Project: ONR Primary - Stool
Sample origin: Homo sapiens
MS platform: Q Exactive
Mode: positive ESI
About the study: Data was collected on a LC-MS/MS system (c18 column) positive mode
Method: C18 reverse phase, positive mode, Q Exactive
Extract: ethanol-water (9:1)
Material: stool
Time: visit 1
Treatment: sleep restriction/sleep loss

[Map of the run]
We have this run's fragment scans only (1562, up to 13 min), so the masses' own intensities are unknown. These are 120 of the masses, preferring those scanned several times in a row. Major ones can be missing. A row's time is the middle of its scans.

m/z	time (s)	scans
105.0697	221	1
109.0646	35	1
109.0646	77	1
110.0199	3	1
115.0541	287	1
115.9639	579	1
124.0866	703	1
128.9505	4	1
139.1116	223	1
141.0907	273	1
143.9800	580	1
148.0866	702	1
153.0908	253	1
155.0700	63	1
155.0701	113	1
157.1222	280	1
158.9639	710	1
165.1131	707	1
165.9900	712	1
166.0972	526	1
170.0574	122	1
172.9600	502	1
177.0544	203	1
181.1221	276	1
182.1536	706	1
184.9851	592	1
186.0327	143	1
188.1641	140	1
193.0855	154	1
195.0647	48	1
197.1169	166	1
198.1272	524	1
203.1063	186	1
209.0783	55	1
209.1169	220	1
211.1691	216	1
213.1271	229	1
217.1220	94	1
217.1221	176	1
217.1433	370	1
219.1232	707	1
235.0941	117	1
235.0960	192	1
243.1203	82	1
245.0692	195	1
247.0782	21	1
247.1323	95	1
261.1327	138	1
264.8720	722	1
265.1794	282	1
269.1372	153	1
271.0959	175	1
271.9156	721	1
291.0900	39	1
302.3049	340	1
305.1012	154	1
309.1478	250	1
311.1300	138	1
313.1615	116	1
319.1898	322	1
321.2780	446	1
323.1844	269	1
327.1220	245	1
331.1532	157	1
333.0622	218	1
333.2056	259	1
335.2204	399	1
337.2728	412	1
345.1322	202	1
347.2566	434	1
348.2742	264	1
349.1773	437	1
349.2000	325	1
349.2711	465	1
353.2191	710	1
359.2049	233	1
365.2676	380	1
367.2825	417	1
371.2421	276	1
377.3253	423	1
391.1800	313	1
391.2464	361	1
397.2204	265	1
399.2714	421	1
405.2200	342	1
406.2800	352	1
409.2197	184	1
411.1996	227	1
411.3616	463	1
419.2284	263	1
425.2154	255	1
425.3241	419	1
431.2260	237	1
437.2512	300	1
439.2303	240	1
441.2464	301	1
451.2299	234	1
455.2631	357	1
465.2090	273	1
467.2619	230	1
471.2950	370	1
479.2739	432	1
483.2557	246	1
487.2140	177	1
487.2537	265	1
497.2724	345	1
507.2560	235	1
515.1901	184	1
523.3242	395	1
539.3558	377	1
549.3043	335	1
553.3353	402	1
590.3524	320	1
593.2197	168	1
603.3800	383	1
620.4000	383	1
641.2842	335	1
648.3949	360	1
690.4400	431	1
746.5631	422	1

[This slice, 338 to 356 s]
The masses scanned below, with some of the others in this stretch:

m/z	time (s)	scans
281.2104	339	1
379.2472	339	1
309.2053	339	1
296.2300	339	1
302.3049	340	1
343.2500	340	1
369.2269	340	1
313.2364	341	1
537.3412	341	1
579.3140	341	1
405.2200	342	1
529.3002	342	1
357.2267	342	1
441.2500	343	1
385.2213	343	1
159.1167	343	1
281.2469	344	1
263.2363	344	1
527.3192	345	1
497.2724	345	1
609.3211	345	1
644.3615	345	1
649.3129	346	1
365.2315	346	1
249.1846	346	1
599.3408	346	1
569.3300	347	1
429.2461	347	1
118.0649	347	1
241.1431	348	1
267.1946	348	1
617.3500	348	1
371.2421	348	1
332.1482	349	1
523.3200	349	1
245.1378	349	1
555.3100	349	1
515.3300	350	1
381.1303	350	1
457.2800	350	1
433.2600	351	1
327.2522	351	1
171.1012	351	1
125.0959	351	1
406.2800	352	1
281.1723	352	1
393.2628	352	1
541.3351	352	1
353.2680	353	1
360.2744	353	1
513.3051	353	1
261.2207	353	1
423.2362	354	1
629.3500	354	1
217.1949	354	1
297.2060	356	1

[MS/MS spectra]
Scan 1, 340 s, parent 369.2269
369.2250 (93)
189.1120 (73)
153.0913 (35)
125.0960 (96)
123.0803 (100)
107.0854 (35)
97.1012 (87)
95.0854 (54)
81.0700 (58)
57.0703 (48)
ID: Ion formula probably C20H33O6+. Another ion of the same compound would help confirm this.
Annotated peaks:
m/z 57.0703 C4H9+
m/z 81.0700 C6H9+
m/z 95.0854 C7H11+
m/z 97.1012 C7H13+
m/z 107.0854 C8H11+
m/z 153.0913 C9H13O2+
m/z 189.1120 C9H17O4+
m/z 369.2250 precursor

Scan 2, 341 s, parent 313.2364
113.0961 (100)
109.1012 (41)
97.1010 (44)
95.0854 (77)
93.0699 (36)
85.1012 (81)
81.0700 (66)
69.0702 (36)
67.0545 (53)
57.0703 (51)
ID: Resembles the [M+H]+ spectrum of FA 18:2;O (m/z 297.2424); the precursor differs by +O. Formula C18H32O4, [M+H]+. The link is tentative.
Annotated peaks:
m/z 57.0703 C4H9+
m/z 67.0545 C5H7+
m/z 69.0702 C5H9+
m/z 81.0700 C6H9+
m/z 85.1012 C6H13+
m/z 93.0699 C7H9+
m/z 95.0854 C7H11+
m/z 97.1010 C7H13+
m/z 109.1012 C8H13+
m/z 113.0961 C7H13O+

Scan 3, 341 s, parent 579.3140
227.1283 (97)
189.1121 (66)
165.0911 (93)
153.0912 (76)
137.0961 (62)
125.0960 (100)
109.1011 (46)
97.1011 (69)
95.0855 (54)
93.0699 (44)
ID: Ion formula probably C29H48NaO10+. Another ion of the same compound would help confirm this.
Annotated peaks:
m/z 93.0699 C7H9+
m/z 95.0855 C7H11+
m/z 97.1011 C7H13+
m/z 109.1011 C8H13+
m/z 137.0961 C9H13O+
m/z 153.0912 C9H13O2+
m/z 165.0911 C10H13O2+
m/z 189.1121 C9H17O4+
m/z 227.1283 C12H19O4+

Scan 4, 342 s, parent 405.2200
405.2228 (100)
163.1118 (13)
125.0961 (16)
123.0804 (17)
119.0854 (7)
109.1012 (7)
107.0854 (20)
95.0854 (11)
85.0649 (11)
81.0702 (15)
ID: Small ions: 163.1118 C11H15O+, 119.0854 C9H11+, 109.1012 C8H13+, 107.0854 C8H11+, 95.0854 C7H11+, 85.0649 C5H9O+, 81.0702 C6H9+. Formula: undetermined. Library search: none.

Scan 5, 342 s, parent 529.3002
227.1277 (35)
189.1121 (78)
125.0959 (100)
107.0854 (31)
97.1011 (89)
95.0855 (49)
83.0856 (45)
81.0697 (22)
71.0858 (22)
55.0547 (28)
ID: Tentative formulas, best first: C27H45O10+ 0.85; C28H49O5S2+ 0.08. Assuming C27H45O10+: assigned product ions: 227.1277 C12H19O4+, 189.1121 C9H17O4+, 107.0854 C8H11+, 97.1011 C7H13+, 95.0855 C7H11+, 83.0856 C6H11+, 81.0697 C6H9+, 71.0858 C5H11+, 55.0547 C4H7+. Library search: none.

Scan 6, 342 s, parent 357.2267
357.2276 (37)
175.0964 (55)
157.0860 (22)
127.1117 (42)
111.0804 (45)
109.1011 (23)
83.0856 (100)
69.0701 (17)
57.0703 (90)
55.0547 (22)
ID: Ion formula probably C19H33O6+.
Annotated peaks:
m/z 55.0547 C4H7+
m/z 57.0703 C4H9+
m/z 69.0701 C5H9+
m/z 83.0856 C6H11+
m/z 109.1011 C8H13+
m/z 111.0804 C7H11O+
m/z 127.1117 C8H15O+
m/z 157.0860 C8H13O3+
m/z 175.0964 C8H15O4+
m/z 357.2276 precursor

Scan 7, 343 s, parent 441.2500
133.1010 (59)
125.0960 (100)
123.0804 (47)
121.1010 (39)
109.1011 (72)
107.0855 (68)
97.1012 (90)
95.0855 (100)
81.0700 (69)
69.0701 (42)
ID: Small ions: 133.1010 C10H13+, 109.1011 C8H13+, 107.0855 C8H11+, 97.1012 C7H13+, 95.0855 C7H11+, 81.0700 C6H9+, 69.0701 C5H9+. Formula: undetermined. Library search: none.

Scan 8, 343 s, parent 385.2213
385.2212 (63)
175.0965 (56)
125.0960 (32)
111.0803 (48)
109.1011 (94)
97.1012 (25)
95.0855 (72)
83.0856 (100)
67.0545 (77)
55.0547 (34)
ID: Precursor ion composition C20H33O7+; no structure assigned.
Annotated peaks:
m/z 55.0547 C4H7+
m/z 67.0545 C5H7+
m/z 83.0856 C6H11+
m/z 95.0855 C7H11+
m/z 97.1012 C7H13+
m/z 109.1011 C8H13+
m/z 111.0803 C7H11O+
m/z 175.0965 C8H15O4+
m/z 385.2212 precursor

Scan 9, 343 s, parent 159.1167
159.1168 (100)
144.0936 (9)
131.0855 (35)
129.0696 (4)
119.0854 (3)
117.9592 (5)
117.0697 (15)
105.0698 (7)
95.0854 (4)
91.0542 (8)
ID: Ion formula C12H15+; adduct and structure open.
Annotated peaks:
m/z 91.0542 C7H7+ (C5H8 lost)
m/z 95.0854 C7H11+ (C5H4 lost)
m/z 105.0698 C8H9+ (C4H6 lost)
m/z 117.0697 C9H9+ (C3H6 lost)
m/z 119.0854 C9H11+ (C3H4 lost)
m/z 129.0696 C10H9+ (C2H6 lost)
m/z 131.0855 C10H11+ (C2H4 lost)
m/z 144.0936 C11H12+•
m/z 159.1168 precursor

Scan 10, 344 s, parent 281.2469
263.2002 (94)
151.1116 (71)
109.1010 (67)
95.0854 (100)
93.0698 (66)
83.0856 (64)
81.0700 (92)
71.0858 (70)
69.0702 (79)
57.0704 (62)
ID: Ion formula C18H33O2+; adduct and structure open.
Annotated peaks:
m/z 57.0704 C4H9+
m/z 69.0702 C5H9+
m/z 71.0858 C5H11+
m/z 81.0700 C6H9+
m/z 83.0856 C6H11+
m/z 93.0698 C7H9+
m/z 95.0854 C7H11+
m/z 109.1010 C8H13+
m/z 151.1116 C10H15O+

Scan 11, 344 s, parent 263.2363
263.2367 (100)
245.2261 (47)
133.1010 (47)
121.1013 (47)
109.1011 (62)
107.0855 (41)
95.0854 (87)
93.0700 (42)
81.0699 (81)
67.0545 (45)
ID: Ion formula C18H31O+; adduct and structure open.
Annotated peaks:
m/z 67.0545 C5H7+
m/z 81.0699 C6H9+
m/z 93.0700 C7H9+
m/z 95.0854 C7H11+
m/z 107.0855 C8H11+
m/z 109.1011 C8H13+
m/z 133.1010 C10H13+
m/z 245.2261 C18H29+ (H2O lost)
m/z 263.2367 precursor

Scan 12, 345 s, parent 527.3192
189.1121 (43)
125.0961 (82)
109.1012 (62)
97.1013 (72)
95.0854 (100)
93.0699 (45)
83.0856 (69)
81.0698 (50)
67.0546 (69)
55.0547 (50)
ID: Ion formula probably C28H47O9+. Another ion of the same compound would help confirm this.
Annotated peaks:
m/z 55.0547 C4H7+
m/z 67.0546 C5H7+
m/z 81.0698 C6H9+
m/z 83.0856 C6H11+
m/z 93.0699 C7H9+
m/z 95.0854 C7H11+
m/z 97.1013 C7H13+
m/z 109.1012 C8H13+
m/z 189.1121 C9H17O4+

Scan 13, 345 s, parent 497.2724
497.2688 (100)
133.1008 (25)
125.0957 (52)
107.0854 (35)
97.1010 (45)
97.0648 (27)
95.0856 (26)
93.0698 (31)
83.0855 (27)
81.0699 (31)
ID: Small ions: 133.1008 C10H13+, 107.0854 C8H11+, 97.1010 C7H13+, 97.0648 C6H9O+, 95.0856 C7H11+, 93.0698 C7H9+, 83.0855 C6H11+, 81.0699 C6H9+. Tentative formulas, best first: C26H41O9+ 0.19. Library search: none.

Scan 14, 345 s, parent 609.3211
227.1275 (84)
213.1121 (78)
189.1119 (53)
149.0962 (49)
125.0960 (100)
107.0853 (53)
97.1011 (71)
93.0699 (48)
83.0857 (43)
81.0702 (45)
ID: Likely formula C30H50O11 ([M+Na]+, ion C30H50NaO11+). Another ion of the same compound would help confirm this.
Annotated peaks:
m/z 81.0702 C6H9+
m/z 83.0857 C6H11+
m/z 93.0699 C7H9+
m/z 97.1011 C7H13+
m/z 107.0853 C8H11+
m/z 149.0962 C10H13O+
m/z 189.1119 C9H17O4+
m/z 213.1121 C11H17O4+
m/z 227.1275 C12H19O4+

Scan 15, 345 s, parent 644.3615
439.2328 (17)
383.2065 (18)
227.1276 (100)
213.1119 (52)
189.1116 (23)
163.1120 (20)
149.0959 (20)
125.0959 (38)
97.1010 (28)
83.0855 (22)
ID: Small ions: 163.1120 C11H15O+, 149.0959 C10H13O+, 97.1010 C7H13+, 83.0855 C6H11+. Tentative formulas, best first: C32H54NO12+ 0.22. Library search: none.

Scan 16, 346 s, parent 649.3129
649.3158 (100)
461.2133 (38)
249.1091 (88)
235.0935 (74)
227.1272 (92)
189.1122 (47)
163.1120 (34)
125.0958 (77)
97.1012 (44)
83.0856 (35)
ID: Small ions: 163.1120 C11H15O+, 97.1012 C7H13+, 83.0856 C6H11+. Formula: undetermined. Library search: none.

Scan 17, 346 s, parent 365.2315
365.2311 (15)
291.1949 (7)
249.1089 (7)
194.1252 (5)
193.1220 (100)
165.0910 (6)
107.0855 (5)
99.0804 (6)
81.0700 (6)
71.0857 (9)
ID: Ion formula C21H33O5+; adduct and structure open. Another ion of the same compound would help confirm this.
Annotated peaks:
m/z 71.0857 C5H11+
m/z 81.0700 C6H9+
m/z 99.0804 C6H11O+
m/z 107.0855 C8H11+
m/z 165.0910 C10H13O2+
m/z 193.1220 C12H17O2+
m/z 291.1949 C18H27O3+ (C3H6O2 lost)
m/z 365.2311 precursor

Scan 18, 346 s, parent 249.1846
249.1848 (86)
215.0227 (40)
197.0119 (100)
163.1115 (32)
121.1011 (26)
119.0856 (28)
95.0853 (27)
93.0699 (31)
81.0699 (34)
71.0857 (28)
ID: Ion formula probably C16H25O2+.
Annotated peaks:
m/z 71.0857 C5H11+
m/z 81.0699 C6H9+
m/z 93.0699 C7H9+
m/z 95.0853 C7H11+
m/z 119.0856 C9H11+
m/z 163.1115 C11H15O+ (C5H10O lost)
m/z 249.1848 precursor

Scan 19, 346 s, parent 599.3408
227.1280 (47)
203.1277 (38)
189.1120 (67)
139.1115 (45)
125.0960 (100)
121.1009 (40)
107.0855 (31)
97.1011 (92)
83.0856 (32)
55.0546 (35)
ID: Ion formula probably C31H51O11+.
Annotated peaks:
m/z 55.0546 C4H7+
m/z 83.0856 C6H11+
m/z 97.1011 C7H13+
m/z 107.0855 C8H11+
m/z 139.1115 C9H15O+
m/z 189.1120 C9H17O4+
m/z 203.1277 C10H19O4+
m/z 227.1280 C12H19O4+

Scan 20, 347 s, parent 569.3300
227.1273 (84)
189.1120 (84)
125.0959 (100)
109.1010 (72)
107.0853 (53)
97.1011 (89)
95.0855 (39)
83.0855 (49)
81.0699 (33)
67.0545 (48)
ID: Elutes with scan 14, and the two masses fit one molecule, C30H50O11, as [M+Na]+ there and [M+H-H2O]+ here. Without that clue: Tentative formulas, best first: C30H49O10+ 0.50. Assuming C30H49O10+: fragment formulas: 227.1273 C12H19O4+, 189.1120 C9H17O4+, 109.1010 C8H13+, 107.0853 C8H11+, 97.1011 C7H13+, 95.0855 C7H11+, 83.0855 C6H11+, 81.0699 C6H9+, 67.0545 C5H7+. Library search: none.

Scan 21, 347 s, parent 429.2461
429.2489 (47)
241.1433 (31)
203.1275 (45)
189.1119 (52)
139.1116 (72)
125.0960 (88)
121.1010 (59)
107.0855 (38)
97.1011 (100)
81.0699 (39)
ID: Ion formula C22H37O8+; adduct and structure open.
Annotated peaks:
m/z 81.0699 C6H9+
m/z 97.1011 C7H13+
m/z 107.0855 C8H11+
m/z 139.1116 C9H15O+
m/z 189.1119 C9H17O4+
m/z 203.1275 C10H19O4+
m/z 241.1433 C13H21O4+
m/z 429.2489 precursor

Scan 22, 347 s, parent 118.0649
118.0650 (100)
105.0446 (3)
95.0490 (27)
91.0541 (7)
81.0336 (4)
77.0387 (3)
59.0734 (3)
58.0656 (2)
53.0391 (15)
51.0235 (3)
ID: Ion formula probably C8H8N+.

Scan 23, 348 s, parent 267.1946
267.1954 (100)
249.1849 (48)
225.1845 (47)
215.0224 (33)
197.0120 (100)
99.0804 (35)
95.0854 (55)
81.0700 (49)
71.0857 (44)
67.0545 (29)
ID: Ion formula probably C16H27O3+.
Annotated peaks:
m/z 67.0545 C5H7+
m/z 71.0857 C5H11+
m/z 81.0700 C6H9+
m/z 95.0854 C7H11+
m/z 99.0804 C6H11O+
m/z 225.1845 C14H25O2+ (C2H2O lost)
m/z 249.1849 C16H25O2+ (H2O lost)
m/z 267.1954 precursor

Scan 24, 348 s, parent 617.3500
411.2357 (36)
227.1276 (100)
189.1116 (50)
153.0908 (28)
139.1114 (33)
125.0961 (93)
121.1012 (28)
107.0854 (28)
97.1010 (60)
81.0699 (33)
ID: Ion formula probably C31H53O12+.
Annotated peaks:
m/z 81.0699 C6H9+
m/z 97.1010 C7H13+
m/z 107.0854 C8H11+
m/z 139.1114 C9H15O+
m/z 153.0908 C9H13O2+
m/z 189.1116 C9H17O4+
m/z 227.1276 C12H19O4+

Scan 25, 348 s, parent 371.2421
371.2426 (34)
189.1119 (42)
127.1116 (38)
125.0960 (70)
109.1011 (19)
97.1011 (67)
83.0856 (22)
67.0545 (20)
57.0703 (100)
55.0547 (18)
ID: Ion formula probably C20H35O6+.
Annotated peaks:
m/z 55.0547 C4H7+
m/z 57.0703 C4H9+
m/z 67.0545 C5H7+
m/z 83.0856 C6H11+
m/z 97.1011 C7H13+
m/z 109.1011 C8H13+
m/z 127.1116 C8H15O+
m/z 189.1119 C9H17O4+
m/z 371.2426 precursor

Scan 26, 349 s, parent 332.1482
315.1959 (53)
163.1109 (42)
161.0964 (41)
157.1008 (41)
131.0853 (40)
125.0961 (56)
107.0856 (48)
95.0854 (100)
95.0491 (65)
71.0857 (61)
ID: Ion formula probably C18H22NO5+.
Annotated peaks:
m/z 71.0857 C5H11+
m/z 95.0491 C6H7O+
m/z 95.0854 C7H11+
m/z 107.0856 C8H11+
m/z 131.0853 C10H11+
m/z 157.1008 C12H13+
m/z 161.0964 C11H13O+
m/z 163.1109 C11H15O+

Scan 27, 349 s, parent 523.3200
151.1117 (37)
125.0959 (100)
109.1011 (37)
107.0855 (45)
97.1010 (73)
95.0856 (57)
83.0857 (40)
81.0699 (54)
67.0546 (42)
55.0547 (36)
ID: Small ions: 151.1117 C10H15O+, 109.1011 C8H13+, 107.0855 C8H11+, 97.1010 C7H13+, 95.0856 C7H11+, 83.0857 C6H11+, 81.0699 C6H9+, 67.0546 C5H7+, 55.0547 C4H7+. Tentative formulas, best first: C28H47N2O5S+ 0.09. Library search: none.

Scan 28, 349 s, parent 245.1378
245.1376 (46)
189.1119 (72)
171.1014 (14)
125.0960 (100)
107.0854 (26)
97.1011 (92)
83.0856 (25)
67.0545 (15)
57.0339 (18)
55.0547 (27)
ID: Ion formula C12H21O5+; adduct and structure open.
Annotated peaks:
m/z 55.0547 C4H7+
m/z 57.0339 C3H5O+
m/z 67.0545 C5H7+
m/z 83.0856 C6H11+
m/z 97.1011 C7H13+
m/z 107.0854 C8H11+
m/z 171.1014 C9H15O3+ (C3H6O2 lost)
m/z 189.1119 C9H17O4+ (C3H4O lost)
m/z 245.1376 precursor

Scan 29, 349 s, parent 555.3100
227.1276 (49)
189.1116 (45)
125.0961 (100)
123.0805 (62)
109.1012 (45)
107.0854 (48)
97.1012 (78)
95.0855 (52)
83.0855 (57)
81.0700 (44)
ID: Tentative formulas, best first: C36H43O5+ 0.70. Assuming C36H43O5+: assigned product ions: 227.1276 C12H19O4+, 189.1116 C9H17O4+, 109.1012 C8H13+, 107.0854 C8H11+, 97.1012 C7H13+, 95.0855 C7H11+, 83.0855 C6H11+, 81.0700 C6H9+. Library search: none.

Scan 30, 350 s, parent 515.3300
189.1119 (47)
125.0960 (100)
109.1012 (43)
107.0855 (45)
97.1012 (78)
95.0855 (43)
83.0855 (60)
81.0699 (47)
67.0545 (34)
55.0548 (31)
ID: Small ions: 109.1012 C8H13+, 107.0855 C8H11+, 97.1012 C7H13+, 95.0855 C7H11+, 83.0855 C6H11+, 81.0699 C6H9+, 67.0545 C5H7+. Formula: undetermined. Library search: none.

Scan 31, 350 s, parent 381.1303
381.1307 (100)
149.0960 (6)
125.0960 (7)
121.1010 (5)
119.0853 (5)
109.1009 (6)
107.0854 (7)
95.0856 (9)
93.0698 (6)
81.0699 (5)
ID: Likely formula C20H22O6 ([M+Na]+, ion C20H22NaO6+).
Possible structures for C20H22O6 [M+Na]+ (probability):
pinoresinol, COc1cc(C2OCC3C(c4ccc(O)c(OC)c4)OCC23)ccc1O (0.28)
not listed (0.72)
Annotated peaks:
m/z 81.0699 C6H9+
m/z 93.0698 C7H9+
m/z 95.0856 C7H11+
m/z 107.0854 C8H11+
m/z 109.1009 C8H13+
m/z 119.0853 C9H11+
m/z 149.0960 C10H13O+
m/z 381.1307 precursor

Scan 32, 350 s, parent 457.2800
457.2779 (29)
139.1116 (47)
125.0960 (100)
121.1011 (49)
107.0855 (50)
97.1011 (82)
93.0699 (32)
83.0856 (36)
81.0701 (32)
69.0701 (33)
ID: Ion formula probably C24H41O8+.
Annotated peaks:
m/z 69.0701 C5H9+
m/z 81.0701 C6H9+
m/z 83.0856 C6H11+
m/z 93.0699 C7H9+
m/z 97.1011 C7H13+
m/z 107.0855 C8H11+
m/z 139.1116 C9H15O+
m/z 457.2779 precursor

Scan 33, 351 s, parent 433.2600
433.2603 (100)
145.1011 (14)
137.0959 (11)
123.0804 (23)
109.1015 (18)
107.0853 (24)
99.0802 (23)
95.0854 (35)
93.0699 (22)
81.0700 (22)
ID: Small ions: 145.1011 C11H13+, 137.0959 C9H13O+, 109.1015 C8H13+, 107.0853 C8H11+, 99.0802 C6H11O+, 95.0854 C7H11+, 93.0699 C7H9+, 81.0700 C6H9+. Formula: undetermined. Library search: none.

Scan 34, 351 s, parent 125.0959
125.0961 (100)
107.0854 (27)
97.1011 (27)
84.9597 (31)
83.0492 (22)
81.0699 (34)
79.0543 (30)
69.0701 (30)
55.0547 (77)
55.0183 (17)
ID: Likely formula C8H12O ([M+H]+, ion C8H13O+).
Annotated peaks:
m/z 55.0183 C3H3O+ (C5H10 lost)
m/z 55.0547 C4H7+ (C4H6O lost)
m/z 69.0701 C5H9+ (C3H4O lost)
m/z 79.0543 C6H7+ (C2H6O lost)
m/z 81.0699 C6H9+ (C2H4O lost)
m/z 83.0492 C5H7O+ (C3H6 lost)
m/z 97.1011 C7H13+ (CO lost)
m/z 107.0854 C8H11+ (H2O lost)

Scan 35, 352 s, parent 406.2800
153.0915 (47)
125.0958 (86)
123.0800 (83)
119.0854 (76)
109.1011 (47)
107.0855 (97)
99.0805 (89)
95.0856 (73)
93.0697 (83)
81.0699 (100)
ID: Likely formula C20H36O7 ([M+NH4]+, ion C20H40NO7+). Another ion of the same compound would help confirm this.
Annotated peaks:
m/z 81.0699 C6H9+
m/z 93.0697 C7H9+
m/z 95.0856 C7H11+
m/z 99.0805 C6H11O+
m/z 107.0855 C8H11+
m/z 109.1011 C8H13+
m/z 119.0854 C9H11+
m/z 153.0915 C9H13O2+

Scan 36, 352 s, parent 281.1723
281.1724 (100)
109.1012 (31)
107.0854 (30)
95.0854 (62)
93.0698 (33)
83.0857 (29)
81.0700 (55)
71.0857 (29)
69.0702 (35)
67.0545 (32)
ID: Likely formula C14H26O4 ([M+Na]+, ion C14H26NaO4+).
Possible structures for C14H26O4 [M+Na]+ (probability):
Tetradecanedioic acid, O=C(O)CCCCCCCCCCCCC(=O)O (0.17)
not listed (0.83)
Annotated peaks:
m/z 67.0545 C5H7+
m/z 69.0702 C5H9+
m/z 71.0857 C5H11+
m/z 81.0700 C6H9+
m/z 83.0857 C6H11+
m/z 93.0698 C7H9+
m/z 95.0854 C7H11+
m/z 107.0854 C8H11+
m/z 109.1012 C8H13+
m/z 281.1724 precursor

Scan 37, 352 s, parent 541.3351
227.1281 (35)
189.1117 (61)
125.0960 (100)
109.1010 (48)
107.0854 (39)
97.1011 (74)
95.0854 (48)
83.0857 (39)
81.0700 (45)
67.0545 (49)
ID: Small ions: 109.1010 C8H13+, 107.0854 C8H11+, 97.1011 C7H13+, 95.0854 C7H11+, 83.0857 C6H11+, 81.0700 C6H9+, 67.0545 C5H7+. Tentative formulas, best first: C29H49O9+ 0.47. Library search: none.

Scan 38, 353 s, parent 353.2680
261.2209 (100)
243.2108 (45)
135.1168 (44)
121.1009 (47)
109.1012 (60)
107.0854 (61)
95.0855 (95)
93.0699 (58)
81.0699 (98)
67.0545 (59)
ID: A weak lead: MG 18:3, C21H36O4, [M+H]+.
Annotated peaks:
m/z 67.0545 C5H7+
m/z 81.0699 C6H9+
m/z 93.0699 C7H9+
m/z 95.0855 C7H11+
m/z 107.0854 C8H11+
m/z 109.1012 C8H13+
m/z 135.1168 C10H15+
m/z 243.2108 C18H27+
m/z 261.2209 C18H29O+ (C3H8O3 lost)

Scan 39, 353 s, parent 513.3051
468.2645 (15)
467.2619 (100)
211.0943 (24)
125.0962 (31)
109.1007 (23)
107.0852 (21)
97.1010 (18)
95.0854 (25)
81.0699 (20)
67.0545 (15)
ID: Ion formula probably C25H46NaO9+.
Annotated peaks:
m/z 67.0545 C5H7+
m/z 81.0699 C6H9+
m/z 95.0854 C7H11+
m/z 97.1010 C7H13+
m/z 107.0852 C8H11+
m/z 109.1007 C8H13+
m/z 211.0943 C9H16NaO4+
m/z 467.2619 C23H40NaO8+ (C2H6O lost)

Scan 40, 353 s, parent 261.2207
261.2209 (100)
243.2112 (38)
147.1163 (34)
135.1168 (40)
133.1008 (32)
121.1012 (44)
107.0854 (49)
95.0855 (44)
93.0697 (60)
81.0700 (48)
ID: Ion formula C18H29O+; adduct and structure open.
Annotated peaks:
m/z 81.0700 C6H9+
m/z 93.0697 C7H9+
m/z 95.0855 C7H11+
m/z 107.0854 C8H11+
m/z 133.1008 C10H13+
m/z 135.1168 C10H15+
m/z 147.1163 C11H15+
m/z 243.2112 C18H27+ (H2O lost)
m/z 261.2209 precursor

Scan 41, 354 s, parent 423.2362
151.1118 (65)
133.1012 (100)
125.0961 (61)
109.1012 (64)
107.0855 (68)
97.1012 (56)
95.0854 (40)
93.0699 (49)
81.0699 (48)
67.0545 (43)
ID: Tentative formulas, best first: C23H35O7+ 0.56. Top candidate: [M+H]+ of C23H34O7. Assuming C23H35O7+: assigned ions: 151.1118 C10H15O+, 133.1012 C10H13+, 109.1012 C8H13+, 107.0855 C8H11+, 97.1012 C7H13+, 95.0854 C7H11+, 93.0699 C7H9+, 81.0699 C6H9+, 67.0545 C5H7+. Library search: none.

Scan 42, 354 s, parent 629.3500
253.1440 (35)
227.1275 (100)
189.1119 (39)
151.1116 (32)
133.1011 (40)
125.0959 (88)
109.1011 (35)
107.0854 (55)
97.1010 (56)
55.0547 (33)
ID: Ion formula probably C32H53O12+. This scan alone may not settle the call.
Annotated peaks:
m/z 55.0547 C4H7+
m/z 97.1010 C7H13+
m/z 107.0854 C8H11+
m/z 109.1011 C8H13+
m/z 133.1011 C10H13+
m/z 151.1116 C10H15O+
m/z 189.1119 C9H17O4+
m/z 227.1275 C12H19O4+
m/z 253.1440 C14H21O4+

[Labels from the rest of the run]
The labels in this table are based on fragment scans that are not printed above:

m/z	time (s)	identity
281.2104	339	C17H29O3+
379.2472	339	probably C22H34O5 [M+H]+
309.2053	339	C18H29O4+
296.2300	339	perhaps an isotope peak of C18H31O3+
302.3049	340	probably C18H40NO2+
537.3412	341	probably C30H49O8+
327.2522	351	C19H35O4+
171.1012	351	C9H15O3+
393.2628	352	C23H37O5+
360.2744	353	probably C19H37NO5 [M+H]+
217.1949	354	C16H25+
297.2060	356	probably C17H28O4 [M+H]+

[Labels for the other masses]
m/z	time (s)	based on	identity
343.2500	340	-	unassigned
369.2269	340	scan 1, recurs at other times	tentatively C20H33O6+ (perhaps background, or a peak's tail)
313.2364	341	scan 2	probably C18H32O4 [M+H]+
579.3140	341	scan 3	tentatively C29H48NaO10+
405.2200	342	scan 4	unassigned
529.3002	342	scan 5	unassigned
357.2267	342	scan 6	tentatively C19H33O6+
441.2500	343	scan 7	unassigned
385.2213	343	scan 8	C20H33O7+
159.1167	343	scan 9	C12H15+
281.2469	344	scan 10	C18H33O2+
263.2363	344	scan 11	C18H31O+
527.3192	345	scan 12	tentatively C28H47O9+
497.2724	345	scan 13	unassigned
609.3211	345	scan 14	probably C30H50O11 [M+Na]+
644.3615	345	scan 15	unassigned
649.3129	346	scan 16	unassigned
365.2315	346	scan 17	probably C21H33O5+
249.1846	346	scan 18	tentatively C16H25O2+
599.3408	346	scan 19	tentatively C31H51O11+
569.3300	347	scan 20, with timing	probably [M+H-H2O]+ of the molecule that gives 609.3211 (C30H50O11)
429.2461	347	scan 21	C22H37O8+
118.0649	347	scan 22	tentatively C8H8N+
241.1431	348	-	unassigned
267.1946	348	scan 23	tentatively C16H27O3+
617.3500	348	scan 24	tentatively C31H53O12+
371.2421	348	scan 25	tentatively C20H35O6+
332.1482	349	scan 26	tentatively C18H22NO5+
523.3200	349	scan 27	unassigned
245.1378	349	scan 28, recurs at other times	C12H21O5+ (perhaps background, or a peak's tail)
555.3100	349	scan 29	unassigned
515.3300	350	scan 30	unassigned
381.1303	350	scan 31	probably C20H22O6 [M+Na]+
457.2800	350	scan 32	tentatively C24H41O8+
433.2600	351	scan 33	unassigned
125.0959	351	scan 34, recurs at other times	probably C8H12O [M+H]+ (perhaps background, or a peak's tail)
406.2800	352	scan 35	probably C20H36O7 [M+NH4]+
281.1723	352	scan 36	probably C14H26O4 [M+Na]+
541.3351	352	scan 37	unassigned
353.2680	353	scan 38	tentatively MG 18:3, C21H36O4 [M+H]+
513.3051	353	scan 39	tentatively C25H46NaO9+
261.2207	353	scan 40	C18H29O+
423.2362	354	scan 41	unassigned
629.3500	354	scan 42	tentatively C32H53O12+

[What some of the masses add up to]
- At 345 s, 2 masses probably come from one molecule, C30H50O11: 609.3211 [M+Na]+ and 569.3300 [M+H-H2O]+.